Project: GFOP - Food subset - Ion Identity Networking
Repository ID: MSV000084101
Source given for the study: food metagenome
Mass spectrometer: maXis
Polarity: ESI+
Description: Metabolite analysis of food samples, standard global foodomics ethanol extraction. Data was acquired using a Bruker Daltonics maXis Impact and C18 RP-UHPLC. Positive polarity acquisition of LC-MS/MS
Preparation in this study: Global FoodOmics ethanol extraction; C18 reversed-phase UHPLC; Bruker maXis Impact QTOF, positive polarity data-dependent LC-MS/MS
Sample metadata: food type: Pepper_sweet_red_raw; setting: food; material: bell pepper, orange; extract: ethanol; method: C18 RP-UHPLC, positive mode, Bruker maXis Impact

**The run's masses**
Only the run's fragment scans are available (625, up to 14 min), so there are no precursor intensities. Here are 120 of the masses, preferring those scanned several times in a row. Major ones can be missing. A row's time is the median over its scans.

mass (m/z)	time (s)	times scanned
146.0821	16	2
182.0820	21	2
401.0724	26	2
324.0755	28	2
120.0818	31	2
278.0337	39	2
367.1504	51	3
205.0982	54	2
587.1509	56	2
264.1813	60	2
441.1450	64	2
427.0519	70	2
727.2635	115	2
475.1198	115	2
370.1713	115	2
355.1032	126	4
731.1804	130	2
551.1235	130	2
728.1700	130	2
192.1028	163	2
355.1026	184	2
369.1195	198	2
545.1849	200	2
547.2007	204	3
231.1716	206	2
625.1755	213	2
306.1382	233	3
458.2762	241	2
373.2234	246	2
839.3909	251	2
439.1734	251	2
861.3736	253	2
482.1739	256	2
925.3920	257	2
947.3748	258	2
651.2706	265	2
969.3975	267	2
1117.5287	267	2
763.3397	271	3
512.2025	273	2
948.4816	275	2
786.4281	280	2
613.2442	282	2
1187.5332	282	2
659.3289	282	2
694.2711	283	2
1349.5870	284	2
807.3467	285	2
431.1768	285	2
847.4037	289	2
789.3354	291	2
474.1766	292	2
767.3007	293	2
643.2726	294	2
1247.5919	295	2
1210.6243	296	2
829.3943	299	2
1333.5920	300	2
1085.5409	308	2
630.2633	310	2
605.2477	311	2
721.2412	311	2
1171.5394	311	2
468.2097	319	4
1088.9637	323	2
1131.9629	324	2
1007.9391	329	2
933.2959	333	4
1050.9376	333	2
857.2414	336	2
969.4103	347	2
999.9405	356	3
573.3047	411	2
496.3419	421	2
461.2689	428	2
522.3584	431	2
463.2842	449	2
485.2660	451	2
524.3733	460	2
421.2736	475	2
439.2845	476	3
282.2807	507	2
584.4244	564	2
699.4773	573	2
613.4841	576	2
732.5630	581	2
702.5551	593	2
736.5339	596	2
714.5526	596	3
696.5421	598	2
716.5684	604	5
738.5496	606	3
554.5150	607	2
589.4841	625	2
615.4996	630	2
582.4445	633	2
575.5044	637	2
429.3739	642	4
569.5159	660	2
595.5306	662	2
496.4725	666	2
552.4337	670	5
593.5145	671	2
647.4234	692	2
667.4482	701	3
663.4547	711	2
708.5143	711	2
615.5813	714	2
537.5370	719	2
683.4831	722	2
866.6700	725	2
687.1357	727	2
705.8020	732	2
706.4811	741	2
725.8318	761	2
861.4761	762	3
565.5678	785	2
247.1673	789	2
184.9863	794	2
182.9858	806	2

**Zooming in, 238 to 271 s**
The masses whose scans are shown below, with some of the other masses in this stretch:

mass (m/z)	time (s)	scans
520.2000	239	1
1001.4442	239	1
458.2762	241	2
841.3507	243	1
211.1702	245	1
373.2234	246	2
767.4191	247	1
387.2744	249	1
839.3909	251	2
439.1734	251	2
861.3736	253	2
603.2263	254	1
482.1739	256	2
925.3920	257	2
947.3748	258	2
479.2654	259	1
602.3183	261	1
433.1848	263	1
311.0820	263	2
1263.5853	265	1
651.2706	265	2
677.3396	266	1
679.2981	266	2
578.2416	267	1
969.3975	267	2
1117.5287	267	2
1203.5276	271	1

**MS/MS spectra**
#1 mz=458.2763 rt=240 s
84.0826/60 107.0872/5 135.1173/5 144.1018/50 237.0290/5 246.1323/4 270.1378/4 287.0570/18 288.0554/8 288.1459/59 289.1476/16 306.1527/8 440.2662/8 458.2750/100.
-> Neutral losses: H2O to 440.2662. Low-mass fragments fit 135.1173 C10H15+, 107.0872 C8H11+.

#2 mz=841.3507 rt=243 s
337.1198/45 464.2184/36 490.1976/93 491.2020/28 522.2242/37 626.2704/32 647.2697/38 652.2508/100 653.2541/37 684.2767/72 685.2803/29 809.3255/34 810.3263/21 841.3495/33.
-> [M+H]+ of C41H52N4O15; a weak lead is COC(=O)C1C(=O)c2c([nH]c(Cc3[nH]c(C=O)c(C)c3CCOC3OC(CO)C(O)C(O)C3O)c2C)C1c1[nH]c(CC2NC(=O)C(C(O)CO)=C2C)c(C)c1CCC(=O)O or something close to it. Confidence 0.69.
Assigned peaks: 337.1198 C19H17N2O4+; 809.3255 C40H49N4O14+; 841.3495 C41H53N4O15+ precursor

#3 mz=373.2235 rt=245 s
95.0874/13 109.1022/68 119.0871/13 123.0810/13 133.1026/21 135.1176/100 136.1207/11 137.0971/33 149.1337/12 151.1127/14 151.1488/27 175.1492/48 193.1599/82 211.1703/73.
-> C19H33O7+; most likely C19H32O7 as [M+H]+. No structure assigned. Confidence 0.98.
Assigned peaks: 109.1022 C8H13+; 119.0871 C9H11+; 123.0810 C8H11O+; 133.1026 C10H13+; 135.1176 C10H15+; 137.0971 C9H13O+; 149.1337 C11H17+; 151.1127 C10H15O+; 151.1488 C11H19+; 175.1492 C13H19+; 193.1599 C13H21O+; 211.1703 C13H23O2+
Possible structures for C19H32O7 [M+H]+ (probability): CC1=CC(=O)CC(C)(C)C1CCC(C)OC1OC(CO)C(O)C(O)C1O (12%); not listed (88%)

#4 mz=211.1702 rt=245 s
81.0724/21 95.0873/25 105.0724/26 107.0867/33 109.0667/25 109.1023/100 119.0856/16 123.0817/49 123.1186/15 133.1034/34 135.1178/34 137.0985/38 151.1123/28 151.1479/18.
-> Low-mass fragments fit 135.1178 C10H15+, 123.1186 C9H15+, 123.0817 C8H11O+, 109.1023 C8H13+, 107.0867 C8H11+.

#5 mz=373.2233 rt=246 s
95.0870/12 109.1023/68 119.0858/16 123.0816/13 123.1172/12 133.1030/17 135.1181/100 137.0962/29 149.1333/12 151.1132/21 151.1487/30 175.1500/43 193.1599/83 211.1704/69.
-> C19H33O7+; most likely C19H32O7 as [M+H]+. No structure assigned. Confidence 0.97.
Assigned peaks: 95.0870 C7H11+; 109.1023 C8H13+; 119.0858 C9H11+; 123.0816 C8H11O+; 123.1172 C9H15+; 133.1030 C10H13+; 135.1181 C10H15+; 137.0962 C9H13O+; 149.1333 C11H17+; 151.1132 C10H15O+; 151.1487 C11H19+; 175.1500 C13H19+; 193.1599 C13H21O+; 211.1704 C13H23O2+
Possible structures for C19H32O7 [M+H]+ (probability): CC1=CC(=O)CC(C)(C)C1CCC(C)OC1OC(CO)C(O)C(O)C1O (12%); not listed (88%)

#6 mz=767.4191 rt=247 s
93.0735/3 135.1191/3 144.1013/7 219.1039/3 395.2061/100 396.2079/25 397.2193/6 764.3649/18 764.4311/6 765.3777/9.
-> Elutes with scan 3, and together they fit one molecule, C19H32O7, as [M+H]+ there and [2M+Na]+ here. The ion is then C38H64NaO14+.
Assigned peaks: 395.2061 C19H32NaO7+; 397.2193 C28H29O2+

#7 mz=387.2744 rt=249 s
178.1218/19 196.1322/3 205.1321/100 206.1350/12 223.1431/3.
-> Ion formula C20H36N4NaO2+; adduct and structure open. Confidence 0.98.
Assigned peaks: 178.1218 C9H17NNaO+; 205.1321 C10H18N2NaO+

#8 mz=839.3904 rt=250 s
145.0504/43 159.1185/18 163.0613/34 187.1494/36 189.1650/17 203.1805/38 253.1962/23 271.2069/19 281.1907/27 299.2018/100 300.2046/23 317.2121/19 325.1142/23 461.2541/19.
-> C38H63O20+; most likely C38H62O20 as [M+H]+. No structure assigned. Confidence 0.84. Likely class: Prenol lipids.
Assigned peaks: 145.0504 C6H9O4+; 159.1185 C12H15+; 163.0613 C6H11O5+; 187.1494 C14H19+; 189.1650 C14H21+; 203.1805 C15H23+; 253.1962 C19H25+; 271.2069 C19H27O+; 281.1907 C20H25O+; 299.2018 C20H27O2+; 317.2121 C20H29O3+; 325.1142 C12H21O10+; 461.2541 C26H37O7+

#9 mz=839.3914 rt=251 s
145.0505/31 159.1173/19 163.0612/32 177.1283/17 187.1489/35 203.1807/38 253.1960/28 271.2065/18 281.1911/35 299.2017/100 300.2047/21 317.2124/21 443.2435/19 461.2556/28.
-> C38H63O20+; most likely C38H62O20 as [M+H]+. No structure assigned. Confidence 0.84.
Assigned peaks: 145.0505 C6H9O4+; 159.1173 C12H15+; 163.0612 C6H11O5+; 177.1283 C12H17O+; 187.1489 C14H19+; 203.1807 C15H23+; 253.1960 C19H25+; 271.2065 C19H27O+; 281.1911 C20H25O+; 299.2017 C20H27O2+; 317.2124 C20H29O3+; 443.2435 C26H35O6+; 461.2556 C26H37O7+

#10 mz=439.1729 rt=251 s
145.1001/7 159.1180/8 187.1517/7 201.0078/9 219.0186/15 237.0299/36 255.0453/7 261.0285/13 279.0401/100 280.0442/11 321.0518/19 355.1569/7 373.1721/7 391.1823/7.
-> Low-mass fragments fit 159.1180 C12H15+.

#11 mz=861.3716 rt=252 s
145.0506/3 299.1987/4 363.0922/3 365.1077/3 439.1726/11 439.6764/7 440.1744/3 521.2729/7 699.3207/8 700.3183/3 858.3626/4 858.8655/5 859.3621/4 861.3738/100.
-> Appears at about the same time as scan 8, and the two masses fit one molecule, C38H62O20, as [M+H]+ there and [M+Na]+ here. The ion is then C38H62NaO20+.
Assigned peaks: 145.0506 C6H9O4+; 299.1987 C18H28NaO2+; 365.1077 C12H22NaO11+; 521.2729 C26H42NaO9+; 699.3207 C32H52NaO15+; 861.3738 C38H62NaO20+ precursor

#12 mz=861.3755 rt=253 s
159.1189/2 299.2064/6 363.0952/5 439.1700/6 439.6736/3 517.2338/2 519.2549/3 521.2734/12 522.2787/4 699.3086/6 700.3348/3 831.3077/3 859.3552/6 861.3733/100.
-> Comes out with scan 8, and together they fit one molecule, C38H62O20, as [M+H]+ there and [M+Na]+ here. So this ion is probably C38H62NaO20+.
Assigned peaks: 159.1189 C12H15+; 363.0952 C14H19O11+; 517.2338 C24H37O12+; 521.2734 C26H42NaO9+; 861.3733 C38H62NaO20+ precursor

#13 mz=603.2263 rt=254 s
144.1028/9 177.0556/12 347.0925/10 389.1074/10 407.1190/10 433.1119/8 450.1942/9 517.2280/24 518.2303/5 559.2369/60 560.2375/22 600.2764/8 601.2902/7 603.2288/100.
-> C25H40NaO15+; most likely C25H40O15 as [M+Na]+. No structure assigned. Confidence 0.94.
Assigned peaks: 177.0556 C10H9O3+; 389.1074 C14H22NaO11+; 450.1942 C23H30O9+•; 517.2280 C22H38NaO12+; 559.2369 C24H40NaO13+; 603.2288 C25H40NaO15+ precursor

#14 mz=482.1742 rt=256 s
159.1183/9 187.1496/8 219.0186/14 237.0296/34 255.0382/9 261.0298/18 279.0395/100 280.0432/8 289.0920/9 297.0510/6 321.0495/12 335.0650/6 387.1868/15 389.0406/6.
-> Low-mass fragments fit 159.1183 C12H15+.

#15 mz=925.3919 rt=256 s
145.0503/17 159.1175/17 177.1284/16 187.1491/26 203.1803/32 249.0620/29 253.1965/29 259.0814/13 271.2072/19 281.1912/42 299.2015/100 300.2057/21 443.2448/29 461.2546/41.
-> Low-mass fragments fit 159.1175 C12H15+.

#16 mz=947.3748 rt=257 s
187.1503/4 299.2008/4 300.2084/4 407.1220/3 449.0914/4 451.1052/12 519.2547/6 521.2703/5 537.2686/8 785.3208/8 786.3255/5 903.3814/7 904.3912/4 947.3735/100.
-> Neutral losses: C6H10O5 to 785.3208.

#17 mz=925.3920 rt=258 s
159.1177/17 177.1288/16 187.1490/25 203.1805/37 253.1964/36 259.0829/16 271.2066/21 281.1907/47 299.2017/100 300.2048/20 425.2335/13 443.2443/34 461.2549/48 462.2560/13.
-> Low-mass fragments fit 159.1177 C12H15+.

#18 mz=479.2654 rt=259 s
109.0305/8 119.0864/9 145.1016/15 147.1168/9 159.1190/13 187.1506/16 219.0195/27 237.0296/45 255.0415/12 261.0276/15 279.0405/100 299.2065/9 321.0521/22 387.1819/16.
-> Low-mass fragments fit 145.1016 C11H13+, 119.0864 C9H11+.

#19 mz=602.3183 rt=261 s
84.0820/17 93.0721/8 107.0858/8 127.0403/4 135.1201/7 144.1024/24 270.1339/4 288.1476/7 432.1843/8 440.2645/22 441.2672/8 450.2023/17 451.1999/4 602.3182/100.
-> Neutral losses: C6H10O5 to 440.2645. Low-mass fragments fit 127.0403 C6H7O3+, 107.0858 C8H11+, 84.0820 C5H10N+. Possible markers: 84.0820 (lysine or pipecolate immonium).

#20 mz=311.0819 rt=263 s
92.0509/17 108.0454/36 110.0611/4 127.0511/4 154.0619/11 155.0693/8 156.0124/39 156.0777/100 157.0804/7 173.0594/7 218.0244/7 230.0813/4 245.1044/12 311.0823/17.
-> [M+H]+ of C12H14N4O4S, probably Sulfadimethoxine, COc1cc(NS(=O)(=O)c2ccc(N)cc2)nc(OC)n1. Confidence 0.79.
Assigned peaks: 92.0509 C6H6N+; 108.0454 C6H6NO+; 154.0619 C6H8N3O2+; 156.0124 C6H6NO2S+; 156.0777 C6H10N3O2+; 218.0244 C6H8N3O4S+; 245.1044 C12H13N4O2+; 311.0823 C12H15N4O4S+ precursor
Possible structures for C12H14N4O4S [M+H]+ (probability): Sulfadimethoxine, COc1cc(NS(=O)(=O)c2ccc(N)cc2)nc(OC)n1 (79%); sulphamoprine, COc1cc(OC)nc(NS(=O)(=O)c2ccc(N)cc2)n1 (9%); Sulfadoxine, COc1ncnc(NS(=O)(=O)c2ccc(N)cc2)c1OC (5%); not listed (7%)

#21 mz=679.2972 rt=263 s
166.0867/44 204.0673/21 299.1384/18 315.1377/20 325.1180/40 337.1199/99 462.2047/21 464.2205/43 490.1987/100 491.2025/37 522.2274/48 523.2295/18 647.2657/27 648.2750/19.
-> Tentatively Hv-NCC-1, COC(=O)C1C(=O)c2c([nH]c(Cc3[nH]c(C=O)c(C)c3CCO)c2C)C1c1[nH]c(CC2NC(=O)C(C(O)CO)=C2C)c(C)c1CCC(=O)O (C35H42N4O10, [M+H]+). Confidence 0.67. Likely class: Tetrapyrroles and derivatives.
Assigned peaks: 166.0867 C9H12NO2+; 204.0673 C11H10NO3+; 315.1377 C17H19N2O4+; 337.1199 C19H17N2O4+; 462.2047 C26H28N3O5+; 464.2205 C26H30N3O5+; 490.1987 C27H28N3O6+; 522.2274 C28H32N3O7+
Possible structures for C35H42N4O10 [M+H]+ (probability): Hv-NCC-1, COC(=O)C1C(=O)c2c([nH]c(Cc3[nH]c(C=O)c(C)c3CCO)c2C)C1c1[nH]c(CC2NC(=O)C(C(O)CO)=C2C)c(C)c1CCC(=O)O (67%); not listed (33%)

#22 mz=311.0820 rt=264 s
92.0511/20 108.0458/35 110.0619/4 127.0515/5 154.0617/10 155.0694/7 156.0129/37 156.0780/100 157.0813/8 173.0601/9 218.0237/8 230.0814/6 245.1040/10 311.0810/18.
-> [M+H]+ of C12H14N4O4S, probably Sulfadimethoxine, COc1cc(NS(=O)(=O)c2ccc(N)cc2)nc(OC)n1. Confidence 0.79. Likely class: Benzene and substituted derivatives.
Assigned peaks: 92.0511 C6H6N+; 108.0458 C6H6NO+; 127.0515 C5H7N2O2+; 154.0617 C6H8N3O2+; 156.0129 C6H6NO2S+; 156.0780 C6H10N3O2+; 218.0237 C6H8N3O4S+; 245.1040 C12H13N4O2+; 311.0810 C12H15N4O4S+ precursor
Possible structures for C12H14N4O4S [M+H]+ (probability): Sulfadimethoxine, COc1cc(NS(=O)(=O)c2ccc(N)cc2)nc(OC)n1 (79%); sulphamoprine, COc1cc(OC)nc(NS(=O)(=O)c2ccc(N)cc2)n1 (9%); Sulfadoxine, COc1ncnc(NS(=O)(=O)c2ccc(N)cc2)c1OC (5%); not listed (7%)

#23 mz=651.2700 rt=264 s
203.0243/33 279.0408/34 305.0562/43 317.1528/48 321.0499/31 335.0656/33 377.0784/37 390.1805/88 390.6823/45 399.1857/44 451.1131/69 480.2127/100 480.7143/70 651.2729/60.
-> No confident match or formula.

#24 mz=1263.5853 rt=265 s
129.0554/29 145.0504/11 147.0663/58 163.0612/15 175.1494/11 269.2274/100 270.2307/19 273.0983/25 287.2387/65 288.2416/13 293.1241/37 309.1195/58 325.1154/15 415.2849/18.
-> [M+H]+ of C56H94O31; a weak lead is C=CC(C)(CCC=C(CO)CCC=C(C)CCC=C(C)COC1OC(COC2OC(C)C(O)C(O)C2O)C(OC2OC(C)C(OC3OC(CO)C(O)C(O)C3O)C(O)C2O)C(O)C1O)OC1OC(CO)C(OC2OC(CO)C(O)C(O)C2O)C(O)C1O or something close to it. Confidence 0.52.
Assigned peaks: 129.0554 C6H9O3+; 145.0504 C6H9O4+; 147.0663 C6H11O4+; 163.0612 C6H11O5+; 175.1494 C13H19+; 269.2274 C20H29+; 273.0983 C12H17O7+; 287.2387 C20H31O+; 293.1241 C12H21O8+; 309.1195 C12H21O9+; 325.1154 C12H21O10+; 415.2849 C26H39O4+

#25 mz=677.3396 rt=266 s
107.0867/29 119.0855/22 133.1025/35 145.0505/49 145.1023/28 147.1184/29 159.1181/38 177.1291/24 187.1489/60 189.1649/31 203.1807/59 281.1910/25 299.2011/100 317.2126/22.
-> C32H53O15+; most likely C32H52O15 as [M+H]+. No structure assigned. Confidence 0.87.
Assigned peaks: 107.0867 C8H11+; 119.0855 C9H11+; 133.1025 C10H13+; 145.0505 C6H9O4+; 145.1023 C11H13+; 147.1184 C11H15+; 159.1181 C12H15+; 177.1291 C12H17O+; 187.1489 C14H19+; 189.1649 C14H21+; 203.1807 C15H23+; 281.1910 C20H25O+; 299.2011 C20H27O2+; 317.2126 C20H29O3+

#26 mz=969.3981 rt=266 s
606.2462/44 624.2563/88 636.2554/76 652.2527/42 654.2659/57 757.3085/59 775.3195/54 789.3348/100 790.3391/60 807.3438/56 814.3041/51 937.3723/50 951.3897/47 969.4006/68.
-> Neutral losses: H2O to 951.3897, CH4O to 937.3723, C6H10O5 to 807.3438, C6H12O6 to 789.3348.

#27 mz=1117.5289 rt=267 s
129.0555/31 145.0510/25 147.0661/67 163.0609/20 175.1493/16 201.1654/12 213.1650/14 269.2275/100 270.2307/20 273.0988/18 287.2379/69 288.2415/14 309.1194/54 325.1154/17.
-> Unknown.

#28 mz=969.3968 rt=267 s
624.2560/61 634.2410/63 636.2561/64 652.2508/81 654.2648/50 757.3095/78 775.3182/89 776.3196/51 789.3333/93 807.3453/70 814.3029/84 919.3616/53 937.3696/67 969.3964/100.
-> Neutral losses: CH4O to 937.3696, C6H10O5 to 807.3453, C6H12O6 to 789.3333.

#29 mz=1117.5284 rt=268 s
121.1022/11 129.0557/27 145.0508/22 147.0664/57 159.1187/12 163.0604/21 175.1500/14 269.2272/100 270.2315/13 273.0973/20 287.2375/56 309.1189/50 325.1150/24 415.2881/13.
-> Low-mass fragments fit 159.1187 C12H15+, 121.1022 C9H13+.

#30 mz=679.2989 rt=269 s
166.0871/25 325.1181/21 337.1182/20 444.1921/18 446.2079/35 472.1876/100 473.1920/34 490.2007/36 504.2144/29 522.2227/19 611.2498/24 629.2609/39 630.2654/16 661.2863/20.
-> Tentatively Hv-NCC-1, COC(=O)C1C(=O)c2c([nH]c(Cc3[nH]c(C=O)c(C)c3CCO)c2C)C1c1[nH]c(CC2NC(=O)C(C(O)CO)=C2C)c(C)c1CCC(=O)O (C35H42N4O10, [M+H]+). Confidence 0.64.
Assigned peaks: 166.0871 C9H12NO2+; 490.2007 C27H28N3O6+; 504.2144 C28H30N3O6+; 522.2227 C25H34N2O10+•; 611.2498 C31H37N3O10+•; 629.2609 C34H37N4O8+
Possible structures for C35H42N4O10 [M+H]+ (probability): Hv-NCC-1, COC(=O)C1C(=O)c2c([nH]c(Cc3[nH]c(C=O)c(C)c3CCO)c2C)C1c1[nH]c(CC2NC(=O)C(C(O)CO)=C2C)c(C)c1CCC(=O)O (64%); not listed (36%)

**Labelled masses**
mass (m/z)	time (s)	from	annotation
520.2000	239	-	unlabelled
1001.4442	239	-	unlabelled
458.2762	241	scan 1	unlabelled
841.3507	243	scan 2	tentatively COC(=O)C1C(=O)c2c([nH]c(Cc3[nH]c(C=O)c(C)c3CCOC3OC(CO)C(O)C(O)C3O)c2C)C1c1[nH]c(CC2NC(=O)C(C(O)CO)=C2C)c(C)c1CCC(=O)O or an isomer, C41H52N4O15 [M+H]+
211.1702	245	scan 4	unlabelled
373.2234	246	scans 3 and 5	probably C19H32O7 [M+H]+
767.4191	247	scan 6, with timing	probably [2M+Na]+ of the molecule that gives 373.2234 (C19H32O7)
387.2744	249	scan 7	C20H36N4NaO2+
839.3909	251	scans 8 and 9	probably C38H62O20 [M+H]+
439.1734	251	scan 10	unlabelled
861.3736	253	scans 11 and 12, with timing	probably [M+Na]+ of the molecule that gives 839.3909 (C38H62O20)
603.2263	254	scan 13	probably C25H40O15 [M+Na]+
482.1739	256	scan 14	unlabelled
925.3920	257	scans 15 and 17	unlabelled
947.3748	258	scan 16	unlabelled
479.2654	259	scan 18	unlabelled
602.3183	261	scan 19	unlabelled
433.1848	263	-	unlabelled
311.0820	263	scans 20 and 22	likely Sulfadimethoxine, C12H14N4O4S [M+H]+, often an added standard
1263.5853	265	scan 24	tentatively C=CC(C)(CCC=C(CO)CCC=C(C)CCC=C(C)COC1OC(COC2OC(C)C(O)C(O)C2O)C(OC2OC(C)C(OC3OC(CO)C(O)C(O)C3O)C(O)C2O)C(O)C1O)OC1OC(CO)C(OC2OC(CO)C(O)C(O)C2O)C(O)C1O or an isomer, C56H94O31 [M+H]+
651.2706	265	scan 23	unlabelled
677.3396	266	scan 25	probably C32H52O15 [M+H]+
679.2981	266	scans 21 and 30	tentatively Hv-NCC-1, C35H42N4O10 [M+H]+
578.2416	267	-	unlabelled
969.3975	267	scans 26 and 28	unlabelled
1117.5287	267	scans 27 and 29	unlabelled
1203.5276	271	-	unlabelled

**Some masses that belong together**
- At 246 s, 2 masses probably come from one molecule, C19H32O7: 373.2234 [M+H]+ and 767.4191 [2M+Na]+.
- At 251 s, 2 masses probably come from one molecule, C38H62O20: 839.3909 [M+H]+ and 861.3736 [M+Na]+.